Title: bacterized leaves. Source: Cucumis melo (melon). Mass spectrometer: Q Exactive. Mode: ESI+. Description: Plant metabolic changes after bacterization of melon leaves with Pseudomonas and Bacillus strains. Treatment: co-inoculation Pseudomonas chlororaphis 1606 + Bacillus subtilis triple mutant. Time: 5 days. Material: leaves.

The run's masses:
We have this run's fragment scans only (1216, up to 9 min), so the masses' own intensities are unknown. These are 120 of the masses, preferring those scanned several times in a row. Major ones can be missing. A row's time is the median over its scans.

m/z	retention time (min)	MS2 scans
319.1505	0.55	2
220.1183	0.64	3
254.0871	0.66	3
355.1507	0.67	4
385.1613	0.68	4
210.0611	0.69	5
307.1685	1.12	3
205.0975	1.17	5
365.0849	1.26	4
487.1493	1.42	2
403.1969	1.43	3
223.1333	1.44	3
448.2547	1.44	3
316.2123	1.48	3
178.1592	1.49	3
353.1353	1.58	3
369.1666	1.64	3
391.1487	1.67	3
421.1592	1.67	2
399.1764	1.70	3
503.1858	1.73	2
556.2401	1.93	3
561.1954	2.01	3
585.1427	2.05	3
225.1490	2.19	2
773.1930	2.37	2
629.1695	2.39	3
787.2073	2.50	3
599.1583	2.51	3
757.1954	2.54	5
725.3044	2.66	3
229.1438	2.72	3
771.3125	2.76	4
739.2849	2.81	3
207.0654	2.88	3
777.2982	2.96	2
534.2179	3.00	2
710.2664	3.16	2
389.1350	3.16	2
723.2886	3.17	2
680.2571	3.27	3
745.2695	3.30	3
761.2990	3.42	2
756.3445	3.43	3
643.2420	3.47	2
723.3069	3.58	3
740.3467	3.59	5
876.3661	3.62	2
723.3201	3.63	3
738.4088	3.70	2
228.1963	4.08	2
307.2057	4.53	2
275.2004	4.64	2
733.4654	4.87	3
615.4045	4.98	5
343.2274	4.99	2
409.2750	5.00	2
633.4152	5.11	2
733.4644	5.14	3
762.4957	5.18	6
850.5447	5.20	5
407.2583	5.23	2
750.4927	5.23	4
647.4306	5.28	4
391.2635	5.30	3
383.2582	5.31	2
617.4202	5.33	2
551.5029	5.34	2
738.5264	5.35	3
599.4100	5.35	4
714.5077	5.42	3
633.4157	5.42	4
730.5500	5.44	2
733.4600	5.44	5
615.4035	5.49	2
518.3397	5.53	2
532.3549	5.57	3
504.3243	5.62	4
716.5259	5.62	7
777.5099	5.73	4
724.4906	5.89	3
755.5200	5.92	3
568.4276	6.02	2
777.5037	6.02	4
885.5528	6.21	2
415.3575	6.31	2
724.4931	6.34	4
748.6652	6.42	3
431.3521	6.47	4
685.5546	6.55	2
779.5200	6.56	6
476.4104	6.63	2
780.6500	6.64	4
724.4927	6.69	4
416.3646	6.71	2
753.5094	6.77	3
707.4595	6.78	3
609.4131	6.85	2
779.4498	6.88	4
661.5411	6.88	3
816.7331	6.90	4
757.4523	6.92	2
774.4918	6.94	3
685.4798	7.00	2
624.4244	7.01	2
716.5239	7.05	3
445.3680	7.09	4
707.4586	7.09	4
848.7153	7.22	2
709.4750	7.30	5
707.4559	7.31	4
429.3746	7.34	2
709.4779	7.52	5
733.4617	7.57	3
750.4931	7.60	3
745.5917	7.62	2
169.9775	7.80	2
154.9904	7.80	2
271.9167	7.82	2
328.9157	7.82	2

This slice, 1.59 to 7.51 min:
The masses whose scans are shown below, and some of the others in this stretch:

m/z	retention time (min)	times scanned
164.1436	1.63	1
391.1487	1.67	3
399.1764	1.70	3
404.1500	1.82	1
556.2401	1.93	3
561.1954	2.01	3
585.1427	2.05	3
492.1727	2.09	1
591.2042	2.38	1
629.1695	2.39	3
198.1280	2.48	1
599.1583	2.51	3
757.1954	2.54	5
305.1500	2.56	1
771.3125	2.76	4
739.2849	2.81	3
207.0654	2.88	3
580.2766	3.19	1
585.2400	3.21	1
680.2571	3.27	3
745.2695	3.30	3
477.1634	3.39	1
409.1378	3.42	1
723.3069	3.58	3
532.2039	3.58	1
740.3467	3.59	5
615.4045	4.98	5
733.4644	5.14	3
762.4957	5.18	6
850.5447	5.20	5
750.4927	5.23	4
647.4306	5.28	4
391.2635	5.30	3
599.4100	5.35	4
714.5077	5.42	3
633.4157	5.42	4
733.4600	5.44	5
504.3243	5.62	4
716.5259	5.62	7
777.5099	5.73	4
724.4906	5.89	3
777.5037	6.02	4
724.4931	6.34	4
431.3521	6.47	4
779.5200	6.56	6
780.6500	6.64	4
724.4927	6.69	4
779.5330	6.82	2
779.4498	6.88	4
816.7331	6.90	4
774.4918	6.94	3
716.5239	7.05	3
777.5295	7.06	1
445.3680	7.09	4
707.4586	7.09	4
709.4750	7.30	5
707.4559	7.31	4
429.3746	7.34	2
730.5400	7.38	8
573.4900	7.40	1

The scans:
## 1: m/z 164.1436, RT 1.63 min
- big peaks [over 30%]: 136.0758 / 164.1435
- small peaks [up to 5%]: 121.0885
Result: Ion formula C11H18N+; adduct and structure open. A better scan would help confirm this.

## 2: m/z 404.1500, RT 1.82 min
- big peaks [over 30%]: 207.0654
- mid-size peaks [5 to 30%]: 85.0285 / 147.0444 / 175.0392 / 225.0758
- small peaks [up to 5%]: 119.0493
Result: Formula only (level 4): ion C24H22NO5+; adduct uncertain.
Peak assignments: 85.0285 = C4H5O2+; 147.0444 = C9H7O2+; 175.0392 = C10H7O3+; 207.0654 = C11H11O4+ loss of C13H11NO; 225.0758 = C11H13O5+ loss of C13H9N

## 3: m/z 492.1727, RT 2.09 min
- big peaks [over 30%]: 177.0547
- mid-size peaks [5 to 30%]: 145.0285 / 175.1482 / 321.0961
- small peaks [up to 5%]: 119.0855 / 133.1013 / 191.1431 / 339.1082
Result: Likely formula C20H26O13 ([M+NH4]+, ion C20H30NO13+).
Peak assignments: 133.1013 = C10H13+; 145.0285 = C9H5O2+; 175.1482 = C13H19+; 177.0547 = C10H9O3+; 191.1431 = C13H19O+; 339.1082 = C16H19O8+ loss of C4H11NO5
Candidates for C20H26O13 [M+NH4]+, with the chance of each: COc1cc(C=CC(=O)OCC2OC(OCC(O)C(O)C(=O)O)C(O)C(O)C2O)ccc1O (in silico): 12%; COc1cc(C=CC(=O)OCC2OC(OC(C(=O)O)C(O)CO)C(O)C(O)C2O)ccc1O (in silico): 3%; none of these: 85%

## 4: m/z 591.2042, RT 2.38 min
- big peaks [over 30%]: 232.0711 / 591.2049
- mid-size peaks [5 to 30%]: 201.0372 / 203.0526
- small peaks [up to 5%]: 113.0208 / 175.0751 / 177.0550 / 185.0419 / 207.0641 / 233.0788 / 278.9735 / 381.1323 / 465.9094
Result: Likely formula C27H36O13 ([M+Na]+, ion C27H36NaO13+).
Peak assignments: 113.0208 = C3H6NaO3+; 175.0751 = C11H11O2+; 177.0550 = C10H9O3+; 185.0419 = C6H10NaO5+; 201.0372 = C6H10NaO6+; 203.0526 = C6H12NaO6+; 232.0711 = C11H13NaO4+•; 233.0788 = C11H14NaO4+; 381.1323 = C20H22NaO6+; 591.2049 = precursor
Candidates for C27H36O13 [M+Na]+, with the chance of each: Guaiacylglycerol beta-sinapyl ether 7-O-glucoside, COc1cc(C(OC2OC(CO)C(O)C(O)C2O)C(CO)Oc2c(OC)cc(C=CCO)cc2OC)ccc1O: 46%; COc1cc(C=CCO)ccc1OC(CO)C(OC1OC(CO)C(O)C(O)C1O)c1cc(OC)c(O)c(OC)c1: 13%; Citrusin B, COc1cc(C(O)C(CO)Oc2c(OC)cc(C=CCO)cc2OC)ccc1OC1OC(CO)C(O)C(O)C1O: 6%; none of these: 35%

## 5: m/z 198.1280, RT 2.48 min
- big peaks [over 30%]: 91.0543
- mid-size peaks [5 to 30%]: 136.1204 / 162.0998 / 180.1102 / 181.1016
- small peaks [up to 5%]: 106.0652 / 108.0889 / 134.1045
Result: Ion formula C14H16N+; adduct and structure open.
Peak assignments: 91.0543 = C7H7+ loss of C7H9N; 181.1016 = C14H13+ loss of NH3

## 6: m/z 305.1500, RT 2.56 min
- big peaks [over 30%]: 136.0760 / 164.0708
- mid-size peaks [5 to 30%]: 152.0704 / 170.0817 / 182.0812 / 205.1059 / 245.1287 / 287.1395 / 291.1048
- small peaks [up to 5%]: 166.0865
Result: Ion formula C16H21N2O4+; adduct and structure open.
Peak assignments: 136.0760 = C8H10NO+ loss of C8H11NO3; 152.0704 = C8H10NO2+ loss of C8H11NO2; 164.0708 = C9H10NO2+ loss of C7H11NO2; 166.0865 = C9H12NO2+ loss of C7H9NO2; 170.0817 = C8H12NO3+ loss of C8H9NO; 182.0812 = C9H12NO3+ loss of C7H9NO; 245.1287 = C14H17N2O2+ loss of C2H4O2; 287.1395 = C16H19N2O3+ loss of H2O

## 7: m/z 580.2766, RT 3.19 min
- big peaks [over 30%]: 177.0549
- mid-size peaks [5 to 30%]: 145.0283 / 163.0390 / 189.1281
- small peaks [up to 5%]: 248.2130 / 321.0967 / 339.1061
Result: Likely formula C29H38O11 ([M+NH4]+, ion C29H42NO11+).
Peak assignments: 145.0283 = C9H5O2+; 163.0390 = C9H7O3+; 177.0549 = C10H9O3+; 189.1281 = C13H17O+; 321.0967 = C16H17O7+

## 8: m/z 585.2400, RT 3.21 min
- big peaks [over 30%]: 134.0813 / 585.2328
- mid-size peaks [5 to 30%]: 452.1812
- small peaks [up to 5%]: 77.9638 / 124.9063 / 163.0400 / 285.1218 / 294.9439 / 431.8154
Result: Low-mass fragments fit 134.0813 C5H12NO3+. Tentative formulas, best first: C21H43N2NaO13P+, score 0.09.

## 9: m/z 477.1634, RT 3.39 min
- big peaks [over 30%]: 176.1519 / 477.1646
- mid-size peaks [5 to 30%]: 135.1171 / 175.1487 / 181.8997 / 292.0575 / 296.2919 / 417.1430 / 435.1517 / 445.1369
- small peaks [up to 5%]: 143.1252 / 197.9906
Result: Likely formula C24H26N2O7 ([M+Na]+, ion C24H26N2NaO7+). Another ion of the same compound would help confirm this.
Peak assignments: 135.1171 = C10H15+; 175.1487 = C13H19+; 292.0575 = C15H11NNaO4+ loss of C9H15NO3; 417.1430 = C22H22N2NaO5+ loss of C2H4O2; 435.1517 = C22H24N2NaO6+ loss of C2H2O; 445.1369 = C23H22N2NaO6+ loss of CH4O; 477.1646 = precursor

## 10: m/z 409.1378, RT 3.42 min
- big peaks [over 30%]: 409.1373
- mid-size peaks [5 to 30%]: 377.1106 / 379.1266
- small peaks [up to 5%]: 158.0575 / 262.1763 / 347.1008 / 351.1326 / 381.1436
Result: Likely formula C20H22N2O6 ([M+Na]+, ion C20H22N2NaO6+).
Peak assignments: 158.0575 = C8H9NNaO+; 347.1008 = C18H16N2NaO4+ loss of C2H6O2; 351.1326 = C18H20N2NaO4+ loss of C2H2O2; 377.1106 = C19H18N2NaO5+ loss of CH4O; 379.1266 = C19H20N2NaO5+ loss of CH2O; 381.1436 = C19H22N2NaO5+ loss of CO; 409.1373 = precursor

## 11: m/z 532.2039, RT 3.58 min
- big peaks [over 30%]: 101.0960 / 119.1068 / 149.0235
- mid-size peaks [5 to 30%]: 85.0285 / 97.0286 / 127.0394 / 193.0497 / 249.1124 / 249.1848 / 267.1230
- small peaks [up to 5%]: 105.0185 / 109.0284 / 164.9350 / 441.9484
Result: Likely formula C23H30O13 ([M+NH4]+, ion C23H34NO13+).
Peak assignments: 85.0285 = C4H5O2+; 97.0286 = C5H5O2+; 101.0960 = C6H13O+; 105.0185 = C3H5O4+; 119.1068 = C6H15O2+; 127.0394 = C6H7O3+; 149.0235 = C8H5O3+; 193.0497 = C10H9O4+; 249.1124 = C14H17O4+; 249.1848 = C16H25O2+; 267.1230 = C14H19O5+

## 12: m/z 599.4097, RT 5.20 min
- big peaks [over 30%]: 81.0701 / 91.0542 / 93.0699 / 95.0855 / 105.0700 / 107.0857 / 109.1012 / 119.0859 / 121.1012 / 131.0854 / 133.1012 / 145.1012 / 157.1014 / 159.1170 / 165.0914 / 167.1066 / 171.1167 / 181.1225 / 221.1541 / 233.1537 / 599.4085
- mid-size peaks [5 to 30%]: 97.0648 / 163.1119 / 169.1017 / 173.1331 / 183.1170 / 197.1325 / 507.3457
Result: Best ion formula, uncertain: C40H55O4+.
Peak assignments: 81.0701 = C6H9+; 91.0542 = C7H7+; 93.0699 = C7H9+; 95.0855 = C7H11+; 97.0648 = C6H9O+; 105.0700 = C8H9+; 107.0857 = C8H11+; 109.1012 = C8H13+; 119.0859 = C9H11+; 121.1012 = C9H13+; 131.0854 = C10H11+; 133.1012 = C10H13+; 145.1012 = C11H13+; 157.1014 = C12H13+; 159.1170 = C12H15+; 163.1119 = C11H15O+; 165.0914 = C10H13O2+; 167.1066 = C10H15O2+; 169.1017 = C13H13+; 171.1167 = C13H15+; 173.1331 = C13H17+; 181.1225 = C11H17O2+; 183.1170 = C14H15+; 197.1325 = C15H17+; 221.1541 = C14H21O2+; 233.1537 = C15H21O2+; 507.3457 = C33H47O4+ loss of C7H8; 599.4085 = precursor

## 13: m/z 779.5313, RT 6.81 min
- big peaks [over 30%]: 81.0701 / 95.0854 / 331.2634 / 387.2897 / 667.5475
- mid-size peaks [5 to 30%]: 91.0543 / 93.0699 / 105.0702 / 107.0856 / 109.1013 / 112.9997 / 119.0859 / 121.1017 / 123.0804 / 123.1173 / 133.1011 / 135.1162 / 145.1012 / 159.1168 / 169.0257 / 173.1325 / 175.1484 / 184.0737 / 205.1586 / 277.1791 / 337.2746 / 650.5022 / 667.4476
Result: Low-mass fragments fit 173.1325 C13H17+, 159.1168 C12H15+, 145.1012 C11H13+, 133.1011 C10H13+, 123.1173 C9H15+, 123.0804 C8H11O+, 121.1017 C9H13+, 119.0859 C9H11+, 109.1013 C8H13+, 107.0856 C8H11+, 105.0702 C8H9+, 95.0854 C7H11+, 93.0699 C7H9+, 91.0543 C7H7+, 81.0701 C6H9+.

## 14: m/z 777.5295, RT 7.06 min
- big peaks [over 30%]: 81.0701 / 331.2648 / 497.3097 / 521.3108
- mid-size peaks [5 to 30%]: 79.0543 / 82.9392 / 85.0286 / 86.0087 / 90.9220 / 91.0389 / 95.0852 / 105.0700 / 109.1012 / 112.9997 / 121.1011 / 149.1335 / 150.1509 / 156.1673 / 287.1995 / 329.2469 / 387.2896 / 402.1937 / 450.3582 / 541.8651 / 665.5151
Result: Low-mass fragments fit 121.1011 C9H13+, 109.1012 C8H13+, 105.0700 C8H9+, 95.0852 C7H11+, 91.0389 C3H7O3+, 85.0286 C4H5O2+, 81.0701 C6H9+, 79.0543 C6H7+.

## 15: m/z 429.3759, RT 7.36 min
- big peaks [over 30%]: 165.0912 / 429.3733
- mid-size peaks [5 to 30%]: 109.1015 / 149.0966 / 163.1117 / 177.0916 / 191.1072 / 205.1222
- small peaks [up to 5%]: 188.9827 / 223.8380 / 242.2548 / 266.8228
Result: Low-mass fragments fit 163.1117 C11H15O+, 149.0966 C10H13O+, 109.1015 C8H13+.

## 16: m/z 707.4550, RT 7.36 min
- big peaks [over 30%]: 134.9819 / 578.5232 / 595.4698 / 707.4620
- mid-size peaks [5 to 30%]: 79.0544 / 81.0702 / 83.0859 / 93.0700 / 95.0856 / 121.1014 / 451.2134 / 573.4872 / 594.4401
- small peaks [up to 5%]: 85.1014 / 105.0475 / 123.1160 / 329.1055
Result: Low-mass fragments fit 121.1014 C9H13+, 95.0856 C7H11+, 93.0700 C7H9+, 83.0859 C6H11+, 81.0702 C6H9+, 79.0544 C6H7+.

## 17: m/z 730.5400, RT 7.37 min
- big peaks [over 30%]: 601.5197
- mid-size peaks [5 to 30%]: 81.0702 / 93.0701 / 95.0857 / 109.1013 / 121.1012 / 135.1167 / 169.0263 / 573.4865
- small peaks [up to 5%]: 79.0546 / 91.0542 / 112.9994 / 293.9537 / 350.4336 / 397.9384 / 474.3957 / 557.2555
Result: Best ion formula, uncertain: C40H77NO8P+.
Peak assignments: 81.0702 = C6H9+; 93.0701 = C7H9+; 95.0857 = C7H11+; 109.1013 = C8H13+; 112.9994 = CH6O4P+; 121.1012 = C9H13+; 135.1167 = C10H15+; 169.0263 = C4H10O5P+; 573.4865 = C37H65O4+; 601.5197 = C39H69O4+

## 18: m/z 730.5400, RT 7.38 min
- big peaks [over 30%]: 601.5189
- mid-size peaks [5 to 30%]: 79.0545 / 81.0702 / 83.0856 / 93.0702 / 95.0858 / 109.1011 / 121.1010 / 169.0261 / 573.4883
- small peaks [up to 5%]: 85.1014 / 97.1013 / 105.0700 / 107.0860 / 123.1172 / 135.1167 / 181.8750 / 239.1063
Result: Best ion formula, uncertain: C40H77NO8P+.
Peak assignments: 79.0545 = C6H7+; 81.0702 = C6H9+; 83.0856 = C6H11+; 93.0702 = C7H9+; 95.0858 = C7H11+; 97.1013 = C7H13+; 107.0860 = C8H11+; 109.1011 = C8H13+; 121.1010 = C9H13+; 123.1172 = C9H15+; 169.0261 = C4H10O5P+; 573.4883 = C37H65O4+; 601.5189 = C39H69O4+

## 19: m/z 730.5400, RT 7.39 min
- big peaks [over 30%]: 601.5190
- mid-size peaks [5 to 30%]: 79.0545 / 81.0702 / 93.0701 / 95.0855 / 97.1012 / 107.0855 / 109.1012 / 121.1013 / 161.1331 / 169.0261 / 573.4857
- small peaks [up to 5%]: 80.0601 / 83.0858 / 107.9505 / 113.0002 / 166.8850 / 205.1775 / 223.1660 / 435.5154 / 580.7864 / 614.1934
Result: Best ion formula, uncertain: C40H77NO8P+.
Peak assignments: 79.0545 = C6H7+; 81.0702 = C6H9+; 83.0858 = C6H11+; 93.0701 = C7H9+; 95.0855 = C7H11+; 97.1012 = C7H13+; 107.0855 = C8H11+; 109.1012 = C8H13+; 113.0002 = CH6O4P+; 121.1013 = C9H13+; 161.1331 = C12H17+; 169.0261 = C4H10O5P+; 601.5190 = C39H69O4+

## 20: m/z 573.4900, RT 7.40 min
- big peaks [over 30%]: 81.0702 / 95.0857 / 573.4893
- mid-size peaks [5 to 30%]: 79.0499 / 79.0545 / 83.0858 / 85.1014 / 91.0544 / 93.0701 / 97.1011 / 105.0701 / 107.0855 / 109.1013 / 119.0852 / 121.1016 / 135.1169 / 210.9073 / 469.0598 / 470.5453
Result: Best ion formula, uncertain: C37H65O4+. This spectrum alone may not be enough to confirm it.
Peak assignments: 79.0545 = C6H7+; 81.0702 = C6H9+; 83.0858 = C6H11+; 85.1014 = C6H13+; 91.0544 = C7H7+; 93.0701 = C7H9+; 95.0857 = C7H11+; 97.1011 = C7H13+; 105.0701 = C8H9+; 107.0855 = C8H11+; 109.1013 = C8H13+; 119.0852 = C9H11+; 121.1016 = C9H13+; 135.1169 = C10H15+; 573.4893 = precursor

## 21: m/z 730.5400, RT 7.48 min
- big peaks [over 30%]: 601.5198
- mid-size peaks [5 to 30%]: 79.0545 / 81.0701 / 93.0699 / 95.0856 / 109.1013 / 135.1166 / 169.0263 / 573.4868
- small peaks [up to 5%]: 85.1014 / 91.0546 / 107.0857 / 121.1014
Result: Best ion formula, uncertain: C40H77NO8P+.
Peak assignments: 79.0545 = C6H7+; 81.0701 = C6H9+; 93.0699 = C7H9+; 95.0856 = C7H11+; 107.0857 = C8H11+; 109.1013 = C8H13+; 135.1166 = C10H15+; 169.0263 = C4H10O5P+; 573.4868 = C37H65O4+; 601.5198 = C39H69O4+

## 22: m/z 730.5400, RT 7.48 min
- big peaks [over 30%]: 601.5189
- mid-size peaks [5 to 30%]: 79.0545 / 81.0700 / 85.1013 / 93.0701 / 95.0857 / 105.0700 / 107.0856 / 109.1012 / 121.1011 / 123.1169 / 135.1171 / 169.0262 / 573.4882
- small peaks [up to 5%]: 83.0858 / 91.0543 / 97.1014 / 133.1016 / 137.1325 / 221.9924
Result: Best ion formula, uncertain: C40H77NO8P+.
Peak assignments: 79.0545 = C6H7+; 81.0700 = C6H9+; 85.1013 = C6H13+; 93.0701 = C7H9+; 95.0857 = C7H11+; 97.1014 = C7H13+; 105.0700 = C8H9+; 107.0856 = C8H11+; 109.1012 = C8H13+; 121.1011 = C9H13+; 123.1169 = C9H15+; 133.1016 = C10H13+; 135.1171 = C10H15+; 169.0262 = C4H10O5P+; 573.4882 = C37H65O4+; 601.5189 = C39H69O4+

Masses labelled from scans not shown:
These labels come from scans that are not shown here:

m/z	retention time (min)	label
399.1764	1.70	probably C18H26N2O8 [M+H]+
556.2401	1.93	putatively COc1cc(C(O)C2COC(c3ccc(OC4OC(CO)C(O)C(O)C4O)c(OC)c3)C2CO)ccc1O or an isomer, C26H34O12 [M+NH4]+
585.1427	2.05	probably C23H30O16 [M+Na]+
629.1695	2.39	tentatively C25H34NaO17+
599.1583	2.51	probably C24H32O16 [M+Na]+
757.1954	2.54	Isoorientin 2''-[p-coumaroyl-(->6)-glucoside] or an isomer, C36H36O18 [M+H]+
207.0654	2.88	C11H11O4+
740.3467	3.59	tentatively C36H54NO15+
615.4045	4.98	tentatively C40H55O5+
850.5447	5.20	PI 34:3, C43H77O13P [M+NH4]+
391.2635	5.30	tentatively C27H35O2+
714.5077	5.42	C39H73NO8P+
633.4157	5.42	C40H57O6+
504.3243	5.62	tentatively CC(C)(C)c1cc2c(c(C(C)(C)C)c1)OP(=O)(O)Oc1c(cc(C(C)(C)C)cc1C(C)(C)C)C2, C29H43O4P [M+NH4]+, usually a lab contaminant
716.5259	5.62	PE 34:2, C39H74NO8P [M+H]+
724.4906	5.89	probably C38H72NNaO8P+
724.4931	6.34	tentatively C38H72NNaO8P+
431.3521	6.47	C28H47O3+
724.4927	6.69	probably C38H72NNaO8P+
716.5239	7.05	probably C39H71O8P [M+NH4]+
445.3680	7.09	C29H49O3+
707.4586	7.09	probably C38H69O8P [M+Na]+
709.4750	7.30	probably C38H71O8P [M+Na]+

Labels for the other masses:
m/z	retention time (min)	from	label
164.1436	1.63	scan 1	probably C11H18N+
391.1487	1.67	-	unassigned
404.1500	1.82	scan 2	C24H22NO5+
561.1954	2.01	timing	probably [M+Na]+ of the molecule that gives 556.2401 (C26H34O12)
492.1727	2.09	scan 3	probably C20H26O13 [M+NH4]+
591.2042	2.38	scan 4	probably C27H36O13 [M+Na]+
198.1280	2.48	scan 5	C14H16N+
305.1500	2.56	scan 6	C16H21N2O4+
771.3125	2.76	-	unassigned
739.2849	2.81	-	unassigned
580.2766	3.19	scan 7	probably C29H38O11 [M+NH4]+
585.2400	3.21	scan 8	unassigned
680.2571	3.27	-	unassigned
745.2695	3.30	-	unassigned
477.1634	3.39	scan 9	probably C24H26N2O7 [M+Na]+
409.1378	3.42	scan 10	probably C20H22N2O6 [M+Na]+
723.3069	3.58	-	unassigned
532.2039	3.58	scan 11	probably C23H30O13 [M+NH4]+
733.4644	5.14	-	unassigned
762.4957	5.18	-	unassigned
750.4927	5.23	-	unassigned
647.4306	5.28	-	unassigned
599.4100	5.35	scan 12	tentatively C40H55O4+
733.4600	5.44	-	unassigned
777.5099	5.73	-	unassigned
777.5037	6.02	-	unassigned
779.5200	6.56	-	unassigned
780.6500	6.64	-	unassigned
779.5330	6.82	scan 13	unassigned
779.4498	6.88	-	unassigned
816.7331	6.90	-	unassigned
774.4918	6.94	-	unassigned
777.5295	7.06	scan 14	unassigned
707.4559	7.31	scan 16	unassigned
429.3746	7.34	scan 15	unassigned
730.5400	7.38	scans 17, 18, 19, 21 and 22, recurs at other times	tentatively C40H77NO8P+ (perhaps background, or a peak's tail)
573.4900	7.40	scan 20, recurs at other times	tentatively C37H65O4+ (perhaps background, or a peak's tail)

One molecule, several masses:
- At 1.93 min, 2 masses probably come from one molecule, putatively COc1cc(C(O)C2COC(c3ccc(OC4OC(CO)C(O)C(O)C4O)c(OC)c3)C2CO)ccc1O or an isomer (C26H34O12): 556.2401 [M+NH4]+ and 561.1954 [M+Na]+.